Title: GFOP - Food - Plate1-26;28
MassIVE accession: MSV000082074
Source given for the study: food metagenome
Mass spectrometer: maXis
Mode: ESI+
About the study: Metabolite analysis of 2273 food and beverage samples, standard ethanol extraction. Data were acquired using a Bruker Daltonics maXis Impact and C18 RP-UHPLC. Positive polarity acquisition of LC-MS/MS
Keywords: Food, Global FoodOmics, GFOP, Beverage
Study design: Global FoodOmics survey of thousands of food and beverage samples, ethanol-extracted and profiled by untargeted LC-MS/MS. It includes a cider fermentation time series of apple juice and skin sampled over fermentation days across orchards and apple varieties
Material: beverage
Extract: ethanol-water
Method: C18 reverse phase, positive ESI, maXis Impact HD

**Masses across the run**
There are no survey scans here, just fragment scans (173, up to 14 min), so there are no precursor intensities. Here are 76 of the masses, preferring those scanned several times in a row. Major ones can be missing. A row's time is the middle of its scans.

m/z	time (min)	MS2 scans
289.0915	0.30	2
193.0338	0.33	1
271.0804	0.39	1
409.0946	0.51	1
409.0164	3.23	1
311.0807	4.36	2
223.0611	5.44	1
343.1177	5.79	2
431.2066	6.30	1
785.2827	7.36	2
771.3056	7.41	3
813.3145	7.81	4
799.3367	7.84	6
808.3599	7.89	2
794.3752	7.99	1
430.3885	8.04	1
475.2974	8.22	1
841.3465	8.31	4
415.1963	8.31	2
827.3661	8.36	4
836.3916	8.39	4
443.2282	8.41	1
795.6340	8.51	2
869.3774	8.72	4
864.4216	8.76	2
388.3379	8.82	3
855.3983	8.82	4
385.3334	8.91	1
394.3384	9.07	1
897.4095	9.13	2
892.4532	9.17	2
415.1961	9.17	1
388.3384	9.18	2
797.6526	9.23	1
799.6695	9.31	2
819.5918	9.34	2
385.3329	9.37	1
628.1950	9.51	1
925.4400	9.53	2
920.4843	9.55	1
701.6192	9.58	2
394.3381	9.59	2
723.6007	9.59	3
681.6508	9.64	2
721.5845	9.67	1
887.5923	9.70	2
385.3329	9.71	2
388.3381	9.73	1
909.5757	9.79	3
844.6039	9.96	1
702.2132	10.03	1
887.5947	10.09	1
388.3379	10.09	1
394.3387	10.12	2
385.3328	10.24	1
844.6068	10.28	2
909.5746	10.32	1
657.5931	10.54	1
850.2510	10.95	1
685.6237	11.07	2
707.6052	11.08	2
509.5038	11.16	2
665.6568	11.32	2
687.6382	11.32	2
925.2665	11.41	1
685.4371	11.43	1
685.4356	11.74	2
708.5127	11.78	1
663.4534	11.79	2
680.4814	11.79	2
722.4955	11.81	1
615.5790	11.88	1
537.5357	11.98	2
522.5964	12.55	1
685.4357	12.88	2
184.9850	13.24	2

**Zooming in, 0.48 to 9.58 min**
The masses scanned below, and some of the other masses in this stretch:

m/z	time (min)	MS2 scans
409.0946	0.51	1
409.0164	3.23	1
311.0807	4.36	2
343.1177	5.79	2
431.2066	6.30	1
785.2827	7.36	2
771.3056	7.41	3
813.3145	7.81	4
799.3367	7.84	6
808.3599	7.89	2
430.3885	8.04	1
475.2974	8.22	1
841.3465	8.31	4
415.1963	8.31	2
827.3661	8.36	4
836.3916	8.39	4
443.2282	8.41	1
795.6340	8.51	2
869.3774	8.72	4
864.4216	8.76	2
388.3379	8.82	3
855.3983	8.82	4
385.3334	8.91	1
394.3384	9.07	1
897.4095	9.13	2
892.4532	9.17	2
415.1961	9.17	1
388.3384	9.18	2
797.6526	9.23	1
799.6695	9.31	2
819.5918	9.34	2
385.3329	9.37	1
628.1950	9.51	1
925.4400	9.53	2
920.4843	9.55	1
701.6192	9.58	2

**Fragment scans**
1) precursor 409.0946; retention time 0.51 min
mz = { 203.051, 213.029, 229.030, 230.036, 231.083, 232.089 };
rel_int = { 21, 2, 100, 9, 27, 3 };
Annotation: Neutral losses: C6H12O6 to 229.030. Candidate ion formulas, none certain: C19H21O8S+, score 0.37.

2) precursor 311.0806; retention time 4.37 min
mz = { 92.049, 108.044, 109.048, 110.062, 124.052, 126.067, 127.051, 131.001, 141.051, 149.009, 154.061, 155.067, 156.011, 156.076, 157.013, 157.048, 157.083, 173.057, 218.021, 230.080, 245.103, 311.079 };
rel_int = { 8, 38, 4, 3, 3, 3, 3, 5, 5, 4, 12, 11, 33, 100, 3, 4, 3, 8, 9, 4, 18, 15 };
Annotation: [M+H]+ of C12H14N4O4S, probably Sulfadimethoxine, COc1cc(NS(=O)(=O)c2ccc(N)cc2)nc(OC)n1. Estimated probability 0.78. Class: Benzene and substituted derivatives.
Possible structures for C12H14N4O4S [M+H]+ (probability):
0.78 Sulfadimethoxine, COc1cc(NS(=O)(=O)c2ccc(N)cc2)nc(OC)n1
0.09 sulphamoprine, COc1cc(OC)nc(NS(=O)(=O)c2ccc(N)cc2)n1
0.05 Sulfadoxine, COc1ncnc(NS(=O)(=O)c2ccc(N)cc2)c1OC
0.08 something else
Annotated peaks:
92.049 = C6H6N+ from *c1ccc(N)cc1
108.044 = C6H6NO+
154.061 = C6H8N3O2+ from *Nc1cc(OC)nc(OC)n1
156.011 = C6H6NO2S+ from *S(=O)(=O)c1ccc(N)cc1
156.076 = C6H10N3O2+ from *Nc1cc(OC)nc(OC)n1
173.057 = C6H9N2O4+
218.021 = C6H8N3O4S+ from *S(=O)(=O)Nc1cc(OC)nc(OC)n1
245.103 = C12H13N4O2+
311.079 = C12H15N4O4S+ precursor

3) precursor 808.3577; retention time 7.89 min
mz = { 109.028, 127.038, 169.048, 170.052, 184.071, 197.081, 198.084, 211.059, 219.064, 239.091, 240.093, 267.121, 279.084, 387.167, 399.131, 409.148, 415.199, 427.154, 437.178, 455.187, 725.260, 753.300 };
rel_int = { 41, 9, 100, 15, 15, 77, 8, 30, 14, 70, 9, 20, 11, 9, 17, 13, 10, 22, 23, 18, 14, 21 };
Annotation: Ion formula probably C36H58NO19+. Estimated probability 0.87. Class: Organooxygen compounds. Another ion of the same compound would help confirm this.
Annotated peaks:
109.028 = C6H5O2+
169.048 = C8H9O4+
197.081 = C10H13O4+
211.059 = C10H11O5+
219.064 = C12H11O4+
239.091 = C12H15O5+
279.084 = C14H15O6+
409.148 = C20H25O9+
427.154 = C27H23O5+
437.178 = C22H29O9+
753.300 = C32H51NO19+•

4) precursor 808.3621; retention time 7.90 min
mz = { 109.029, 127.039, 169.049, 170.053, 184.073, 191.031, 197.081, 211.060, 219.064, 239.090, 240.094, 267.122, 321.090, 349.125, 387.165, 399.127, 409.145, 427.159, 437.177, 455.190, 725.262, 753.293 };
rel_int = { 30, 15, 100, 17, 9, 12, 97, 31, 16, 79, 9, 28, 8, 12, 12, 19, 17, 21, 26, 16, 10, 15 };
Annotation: Ion formula probably C36H58NO19+. Estimated probability 0.88. Class: Organooxygen compounds. Another ion of the same compound would help confirm this.
Annotated peaks:
109.029 = C6H5O2+
127.039 = C6H7O3+
169.049 = C8H9O4+
197.081 = C10H13O4+
211.060 = C10H11O5+
219.064 = C12H11O4+
239.090 = C12H15O5+
267.122 = C14H19O5+
321.090 = C23H13O2+
387.165 = C18H27O9+
399.127 = C18H23O10+
409.145 = C27H21O4+
427.159 = C20H27O10+
455.190 = C22H31O10+

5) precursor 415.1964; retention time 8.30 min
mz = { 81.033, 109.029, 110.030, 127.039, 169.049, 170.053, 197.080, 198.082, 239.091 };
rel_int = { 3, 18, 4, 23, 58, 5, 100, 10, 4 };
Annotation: Ion formula probably C20H31O9+. Estimated probability 0.76.
Annotated peaks:
109.029 = C6H5O2+
127.039 = C6H7O3+
169.049 = C8H9O4+
197.080 = C10H13O4+
239.091 = C12H15O5+

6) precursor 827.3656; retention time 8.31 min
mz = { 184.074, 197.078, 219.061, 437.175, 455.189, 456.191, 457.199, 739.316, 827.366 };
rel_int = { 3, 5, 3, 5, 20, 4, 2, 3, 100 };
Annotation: Likely formula C38H60O18 ([M+Na]+, ion C38H60NaO18+). Estimated probability 0.79.
Annotated peaks:
197.078 = C8H14NaO4+
219.061 = C10H12NaO4+
827.366 = C38H60NaO18+ precursor

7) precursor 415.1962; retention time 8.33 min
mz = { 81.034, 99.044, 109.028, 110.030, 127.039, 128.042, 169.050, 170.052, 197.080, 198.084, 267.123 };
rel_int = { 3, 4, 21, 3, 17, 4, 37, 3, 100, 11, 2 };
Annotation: Ion formula probably C20H31O9+. Estimated probability 0.76.
Annotated peaks:
99.044 = C5H7O2+
109.028 = C6H5O2+
127.039 = C6H7O3+
169.050 = C8H9O4+
197.080 = C10H13O4+

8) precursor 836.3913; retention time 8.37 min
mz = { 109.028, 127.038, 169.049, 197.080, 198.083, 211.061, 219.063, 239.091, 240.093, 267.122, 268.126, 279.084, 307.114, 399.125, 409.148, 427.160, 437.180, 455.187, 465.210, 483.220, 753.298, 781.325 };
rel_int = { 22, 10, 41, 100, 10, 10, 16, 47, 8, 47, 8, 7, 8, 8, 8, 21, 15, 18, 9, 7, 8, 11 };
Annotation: Tentatively CC(=O)OCC1(OC2OC(COC(=O)C(C)C)C(OC(=O)C(C)C)C(OC(=O)C(C)C)C2OC(=O)C(C)C)OC(COC(=O)C(C)C)C(OC(C)=O)C1OC(C)=O or a related isomer (C38H58O19, [M+NH4]+). Estimated probability 0.52. Class: Organooxygen compounds.
Annotated peaks:
109.028 = C6H5O2+
127.038 = C6H7O3+
169.049 = C8H9O4+
197.080 = C10H13O4+
211.061 = C10H11O5+
239.091 = C12H15O5+
267.122 = C14H19O5+
409.148 = C20H25O9+
427.160 = C20H27O10+
437.180 = C22H29O9+
465.210 = C24H33O9+
483.220 = C24H35O10+

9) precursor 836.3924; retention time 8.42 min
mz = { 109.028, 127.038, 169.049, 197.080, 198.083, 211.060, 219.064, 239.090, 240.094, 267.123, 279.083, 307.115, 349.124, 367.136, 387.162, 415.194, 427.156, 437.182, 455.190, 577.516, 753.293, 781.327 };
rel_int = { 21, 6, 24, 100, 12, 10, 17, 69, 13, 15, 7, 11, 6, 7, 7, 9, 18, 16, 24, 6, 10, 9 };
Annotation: Tentatively CC(=O)OCC1(OC2OC(COC(=O)C(C)C)C(OC(=O)C(C)C)C(OC(=O)C(C)C)C2OC(=O)C(C)C)OC(COC(=O)C(C)C)C(OC(C)=O)C1OC(C)=O or a related isomer (C38H58O19, [M+NH4]+). Estimated probability 0.52. Class: Organooxygen compounds.
Annotated peaks:
109.028 = C6H5O2+
127.038 = C6H7O3+
169.049 = C8H9O4+
197.080 = C10H13O4+
211.060 = C10H11O5+
219.064 = C12H11O4+
239.090 = C12H15O5+
267.123 = C14H19O5+
349.124 = C25H17O2+
415.194 = C20H31O9+
427.156 = C27H23O5+
437.182 = C22H29O9+
455.190 = C22H31O10+

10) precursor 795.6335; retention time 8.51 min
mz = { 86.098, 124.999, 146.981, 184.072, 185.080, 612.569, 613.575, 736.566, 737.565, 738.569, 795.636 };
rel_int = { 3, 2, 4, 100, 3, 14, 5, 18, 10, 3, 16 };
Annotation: Ion formula probably C44H89N2NaO6P+. Estimated probability 0.90.
Annotated peaks:
736.566 = C41H80NNaO6P+
795.636 = C44H89N2NaO6P+ precursor

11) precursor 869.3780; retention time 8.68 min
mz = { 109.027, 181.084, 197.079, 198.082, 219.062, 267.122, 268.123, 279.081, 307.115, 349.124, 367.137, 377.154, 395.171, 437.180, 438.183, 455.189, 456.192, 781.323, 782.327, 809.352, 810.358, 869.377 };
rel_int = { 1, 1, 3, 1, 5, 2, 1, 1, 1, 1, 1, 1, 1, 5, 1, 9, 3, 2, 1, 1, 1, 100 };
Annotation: Likely formula C40H62O19 ([M+Na]+, ion C40H62NaO19+). Estimated probability 0.97.
Possible structures for C40H62O19 [M+Na]+ (probability):
0.24 Sucrose acetate isobutyrate, CC(=O)OCC1OC(OC2(COC(C)=O)OC(COC(=O)C(C)C)C(OC(=O)C(C)C)C2OC(=O)C(C)C)C(OC(=O)C(C)C)C(OC(=O)C(C)C)C1OC(=O)C(C)C
0.20 CC(=O)OCC1OC(OC2(COC(=O)C(C)C)OC(COC(C)=O)C(OC(=O)C(C)C)C2OC(=O)C(C)C)C(OC(=O)C(C)C)C(OC(=O)C(C)C)C1OC(=O)C(C)C
0.08 CC(=O)OCC1(OC2OC(COC(=O)C(C)C)C(OC(=O)C(C)C)C(OC(=O)C(C)C)C2OC(C)=O)OC(COC(=O)C(C)C)C(OC(=O)C(C)C)C1OC(=O)C(C)C
0.03 CCCC(=O)OCC1(OC2OC(COC(C)=O)C(OC(=O)CCC)C(OC(=O)CCC)C2OC(=O)CCC)OC(COC(C)=O)C(OC(=O)CCC)C1OC(=O)CCC
0.45 something else
Annotated peaks:
109.027 = C4H6NaO2+
181.084 = C8H14NaO3+
197.079 = C8H14NaO4+
219.062 = C10H12NaO4+
267.122 = C14H19O5+
279.081 = C21H11O+
395.171 = C20H27O8+
809.352 = C38H58NaO17+
869.377 = C40H62NaO19+ precursor

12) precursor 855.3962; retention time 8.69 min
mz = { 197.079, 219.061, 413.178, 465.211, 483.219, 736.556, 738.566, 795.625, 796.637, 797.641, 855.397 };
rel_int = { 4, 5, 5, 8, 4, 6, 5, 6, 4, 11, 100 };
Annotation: Ion formula probably C40H64NaO18+. This scan alone may not settle the call.

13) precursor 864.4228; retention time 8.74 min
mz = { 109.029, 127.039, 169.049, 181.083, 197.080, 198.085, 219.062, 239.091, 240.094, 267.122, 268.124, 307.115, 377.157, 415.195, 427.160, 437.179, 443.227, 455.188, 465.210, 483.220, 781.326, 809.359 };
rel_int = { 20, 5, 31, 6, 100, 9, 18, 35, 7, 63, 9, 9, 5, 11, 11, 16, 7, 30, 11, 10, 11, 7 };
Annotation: Comes out with scan 11, and together they fit one molecule, C40H62O19, as [M+Na]+ there and [M+NH4]+ here. The ion is then C40H66NO19+.
Annotated peaks:
109.029 = C6H5O2+
127.039 = C6H7O3+
169.049 = C8H9O4+
197.080 = C10H13O4+
239.091 = C12H15O5+
267.122 = C14H19O5+
377.157 = C20H25O7+
415.195 = C20H31O9+
427.160 = C20H27O10+
437.179 = C22H29O9+
443.227 = C22H35O9+
465.210 = C24H33O9+
483.220 = C24H35O10+

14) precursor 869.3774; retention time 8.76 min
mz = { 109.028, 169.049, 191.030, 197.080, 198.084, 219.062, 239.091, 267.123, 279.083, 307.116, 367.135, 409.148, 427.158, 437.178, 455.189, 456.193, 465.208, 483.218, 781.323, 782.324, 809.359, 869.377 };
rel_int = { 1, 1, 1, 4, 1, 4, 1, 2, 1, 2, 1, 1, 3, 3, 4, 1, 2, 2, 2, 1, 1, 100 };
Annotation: Likely formula C40H62O19 ([M+Na]+, ion C40H62NaO19+). Estimated probability 0.97.
Possible structures for C40H62O19 [M+Na]+ (probability):
0.24 Sucrose acetate isobutyrate, CC(=O)OCC1OC(OC2(COC(C)=O)OC(COC(=O)C(C)C)C(OC(=O)C(C)C)C2OC(=O)C(C)C)C(OC(=O)C(C)C)C(OC(=O)C(C)C)C1OC(=O)C(C)C
0.20 CC(=O)OCC1OC(OC2(COC(=O)C(C)C)OC(COC(C)=O)C(OC(=O)C(C)C)C2OC(=O)C(C)C)C(OC(=O)C(C)C)C(OC(=O)C(C)C)C1OC(=O)C(C)C
0.08 CC(=O)OCC1(OC2OC(COC(=O)C(C)C)C(OC(=O)C(C)C)C(OC(=O)C(C)C)C2OC(C)=O)OC(COC(=O)C(C)C)C(OC(=O)C(C)C)C1OC(=O)C(C)C
0.03 CCCC(=O)OCC1(OC2OC(COC(C)=O)C(OC(=O)CCC)C(OC(=O)CCC)C2OC(=O)CCC)OC(COC(C)=O)C(OC(=O)CCC)C1OC(=O)CCC
0.45 something else
Annotated peaks:
109.028 = C6H5O2+
169.049 = C8H9O4+
197.080 = C10H13O4+
219.062 = C10H12NaO4+
239.091 = C12H15O5+
267.123 = C14H19O5+
279.083 = C12H16NaO6+
483.218 = C22H36NaO10+
869.377 = C40H62NaO19+ precursor

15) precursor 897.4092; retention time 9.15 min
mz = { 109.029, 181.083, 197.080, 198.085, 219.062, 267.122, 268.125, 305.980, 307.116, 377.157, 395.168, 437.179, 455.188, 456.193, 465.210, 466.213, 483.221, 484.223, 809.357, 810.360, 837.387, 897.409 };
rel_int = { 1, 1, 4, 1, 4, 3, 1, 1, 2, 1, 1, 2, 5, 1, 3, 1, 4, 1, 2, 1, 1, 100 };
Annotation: Likely formula C42H66O19 ([M+Na]+, ion C42H66NaO19+). Estimated probability 0.88. Class: Organooxygen compounds.
Possible structures for C42H66O19 [M+Na]+ (probability):
0.10 CC(=O)OC1C(OC(=O)C(C)C)C(COC(=O)C(C)C)OC1(COC(=O)C(C)C)OC1OC(COC(=O)C(C)C)C(OC(=O)C(C)C)C(OC(=O)C(C)C)C1OC(=O)C(C)C
0.09 CC(=O)OCC1OC(OC2OC(COC(=O)C(C)C)C(OC(=O)C(C)C)C(OC(=O)C(C)C)C2OC(=O)C(C)C)C(OC(=O)C(C)C)C(OC(=O)C(C)C)C1OC(=O)C(C)C
0.08 CC(=O)OC1C(COC(=O)C(C)C)OC(OC2OC(COC(=O)C(C)C)C(OC(=O)C(C)C)C(OC(=O)C(C)C)C2OC(=O)C(C)C)C(OC(=O)C(C)C)C1OC(=O)C(C)C
0.73 something else
Annotated peaks:
109.029 = C6H5O2+
181.083 = C8H14NaO3+
197.080 = C10H13O4+
219.062 = C10H12NaO4+
267.122 = C14H19O5+
377.157 = C18H26NaO7+
837.387 = C40H62NaO17+
897.409 = C42H66NaO19+ precursor

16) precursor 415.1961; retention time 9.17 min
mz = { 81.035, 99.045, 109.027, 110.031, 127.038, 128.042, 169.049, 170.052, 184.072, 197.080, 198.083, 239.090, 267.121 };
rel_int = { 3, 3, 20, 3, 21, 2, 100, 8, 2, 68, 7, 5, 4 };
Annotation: Ion formula probably C20H31O9+. Estimated probability 0.76.
Annotated peaks:
109.027 = C6H5O2+
127.038 = C6H7O3+
169.049 = C8H9O4+
197.080 = C10H13O4+
239.090 = C12H15O5+

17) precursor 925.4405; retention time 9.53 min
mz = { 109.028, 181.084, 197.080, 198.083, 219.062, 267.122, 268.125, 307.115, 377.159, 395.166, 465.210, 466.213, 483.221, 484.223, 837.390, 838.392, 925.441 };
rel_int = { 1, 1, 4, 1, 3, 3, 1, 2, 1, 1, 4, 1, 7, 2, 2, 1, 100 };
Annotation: Likely formula C44H70O19 ([M+Na]+, ion C44H70NaO19+). Estimated probability 0.83.
Possible structures for C44H70O19 [M+Na]+ (probability):
0.24 CC(C)C(=O)OCC1OC(OC2(COC(=O)C(C)C)OC(COC(=O)C(C)C)C(OC(=O)C(C)C)C2OC(=O)C(C)C)C(OC(=O)C(C)C)C(OC(=O)C(C)C)C1OC(=O)C(C)C
0.11 CCCC(=O)OCC1OC(OC2C(COC(=O)CCC)OC(COC(=O)CCC)(OC(=O)CCC)C2OC(=O)CCC)C(OC(=O)CCC)C(OC(=O)CCC)C1OC(=O)CCC
0.08 CC(C)C(=O)OCC1OC(OC2C(COC(=O)C(C)C)OC(OC(=O)C(C)C)C(OC(=O)C(C)C)C2OC(=O)C(C)C)C(OC(=O)C(C)C)C(OC(=O)C(C)C)C1OC(=O)C(C)C
0.07 CC(C)C(=O)OCC1OC(OC2OC(COC(=O)C(C)C)C(OC(=O)C(C)C)C(OC(=O)C(C)C)C2OC(=O)C(C)C)C(OC(=O)C(C)C)C(OC(=O)C(C)C)C1OC(=O)C(C)C
0.07 CCCC(=O)OCC1OC(OC2(COC(=O)CCC)OC(COC(=O)CCC)C(OC(=O)CCC)C2OC(=O)CCC)C(OC(=O)CCC)C(OC(=O)CCC)C1OC(=O)CCC
0.43 something else
Annotated peaks:
109.028 = C6H5O2+
181.084 = C8H14NaO3+
197.080 = C10H13O4+
219.062 = C10H12NaO4+
267.122 = C14H19O5+
307.115 = C14H20NaO6+
925.441 = C44H70NaO19+ precursor

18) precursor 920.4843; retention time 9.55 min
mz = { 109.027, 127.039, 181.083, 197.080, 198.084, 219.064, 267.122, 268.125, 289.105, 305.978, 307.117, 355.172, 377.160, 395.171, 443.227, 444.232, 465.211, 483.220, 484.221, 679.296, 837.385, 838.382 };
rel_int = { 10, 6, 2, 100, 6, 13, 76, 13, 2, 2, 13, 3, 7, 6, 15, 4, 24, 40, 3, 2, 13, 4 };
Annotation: Appears at about the same time as scan 17, and the two masses fit one molecule, C44H70O19, as [M+Na]+ there and [M+NH4]+ here. So this ion is probably C44H74NO19+.
Possible structures for C44H70O19 [M+NH4]+ (probability):
0.15 CC(C)C(=O)OCC1OC(OC2(COC(=O)C(C)C)OC(COC(=O)C(C)C)C(OC(=O)C(C)C)C2OC(=O)C(C)C)C(OC(=O)C(C)C)C(OC(=O)C(C)C)C1OC(=O)C(C)C
0.08 CC(C)C(=O)OCC1OC(OC2C(COC(=O)C(C)C)OC(OC(=O)C(C)C)C(OC(=O)C(C)C)C2OC(=O)C(C)C)C(OC(=O)C(C)C)C(OC(=O)C(C)C)C1OC(=O)C(C)C
0.08 CCCC(=O)OCC1OC(OC2C(COC(=O)CCC)OC(COC(=O)CCC)(OC(=O)CCC)C2OC(=O)CCC)C(OC(=O)CCC)C(OC(=O)CCC)C1OC(=O)CCC
0.07 CC(C)C(=O)OCC1OC(OC2OC(COC(=O)C(C)C)C(OC(=O)C(C)C)C(OC(=O)C(C)C)C2OC(=O)C(C)C)C(OC(=O)C(C)C)C(OC(=O)C(C)C)C1OC(=O)C(C)C
0.06 CCCC(=O)OCC1OC(OC2(COC(=O)CCC)OC(COC(=O)CCC)C(OC(=O)CCC)C2OC(=O)CCC)C(OC(=O)CCC)C(OC(=O)CCC)C1OC(=O)CCC
0.56 something else
Annotated peaks:
109.027 = C6H5O2+
127.039 = C6H7O3+
197.080 = C10H13O4+
219.064 = C12H11O4+
267.122 = C14H19O5+
307.117 = C16H19O6+
377.160 = C20H25O7+
395.171 = C20H27O8+
443.227 = C22H35O9+
465.211 = C24H33O9+
483.220 = C24H35O10+

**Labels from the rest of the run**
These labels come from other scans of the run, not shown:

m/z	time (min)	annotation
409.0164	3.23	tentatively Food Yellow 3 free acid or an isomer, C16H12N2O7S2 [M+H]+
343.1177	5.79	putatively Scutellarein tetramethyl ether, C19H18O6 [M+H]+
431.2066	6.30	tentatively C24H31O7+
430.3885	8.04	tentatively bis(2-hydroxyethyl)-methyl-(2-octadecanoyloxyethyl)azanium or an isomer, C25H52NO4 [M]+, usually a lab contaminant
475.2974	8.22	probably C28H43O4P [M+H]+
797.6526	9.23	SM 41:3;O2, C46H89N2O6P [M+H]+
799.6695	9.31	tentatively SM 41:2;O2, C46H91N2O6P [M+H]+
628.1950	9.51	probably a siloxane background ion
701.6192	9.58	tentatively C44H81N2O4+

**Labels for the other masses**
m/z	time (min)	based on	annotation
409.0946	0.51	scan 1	unknown
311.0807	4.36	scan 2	likely Sulfadimethoxine, C12H14N4O4S [M+H]+, often an added standard
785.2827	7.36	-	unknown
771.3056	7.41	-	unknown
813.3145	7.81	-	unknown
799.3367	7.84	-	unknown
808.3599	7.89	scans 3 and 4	tentatively C36H58NO19+
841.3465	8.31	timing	probably [M+Na]+ of the molecule that gives 836.3916 (C38H58O19)
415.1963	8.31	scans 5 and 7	tentatively C20H31O9+
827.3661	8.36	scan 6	probably C38H60O18 [M+Na]+
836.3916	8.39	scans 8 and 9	tentatively CC(=O)OCC1(OC2OC(COC(=O)C(C)C)C(OC(=O)C(C)C)C(OC(=O)C(C)C)C2OC(=O)C(C)C)OC(COC(=O)C(C)C)C(OC(C)=O)C1OC(C)=O or an isomer, C38H58O19 [M+NH4]+
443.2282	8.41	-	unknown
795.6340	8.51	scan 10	tentatively C44H89N2NaO6P+
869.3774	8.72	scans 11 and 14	probably C40H62O19 [M+Na]+
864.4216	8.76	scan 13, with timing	probably [M+NH4]+ of the molecule that gives 869.3774 (C40H62O19)
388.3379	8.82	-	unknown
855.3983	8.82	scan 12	tentatively C40H64NaO18+
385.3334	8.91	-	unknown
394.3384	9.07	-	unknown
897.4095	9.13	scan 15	probably C42H66O19 [M+Na]+
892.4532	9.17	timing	probably [M+NH4]+ of the molecule that gives 897.4095 (C42H66O19)
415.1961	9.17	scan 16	tentatively C20H31O9+
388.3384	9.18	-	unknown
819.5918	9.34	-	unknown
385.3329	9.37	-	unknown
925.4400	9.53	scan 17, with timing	probably [M+Na]+ of the molecule that gives 920.4843 (C44H70O19)
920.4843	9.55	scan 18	probably C44H70O19 [M+NH4]+

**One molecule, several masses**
- At 8.39 min, 2 masses probably come from one molecule, tentatively CC(=O)OCC1(OC2OC(COC(=O)C(C)C)C(OC(=O)C(C)C)C(OC(=O)C(C)C)C2OC(=O)C(C)C)OC(COC(=O)C(C)C)C(OC(C)=O)C1OC(C)=O or an isomer (C38H58O19): 836.3916 [M+NH4]+ and 841.3465 [M+Na]+.
- At 8.72 min, 2 masses probably come from one molecule, C40H62O19: 869.3774 [M+Na]+ and 864.4216 [M+NH4]+.
- At 9.13 min, 2 masses probably come from one molecule, C42H66O19: 897.4095 [M+Na]+ and 892.4532 [M+NH4]+.
- At 9.55 min, 2 masses probably come from one molecule, C44H70O19: 920.4843 [M+NH4]+ and 925.4400 [M+Na]+.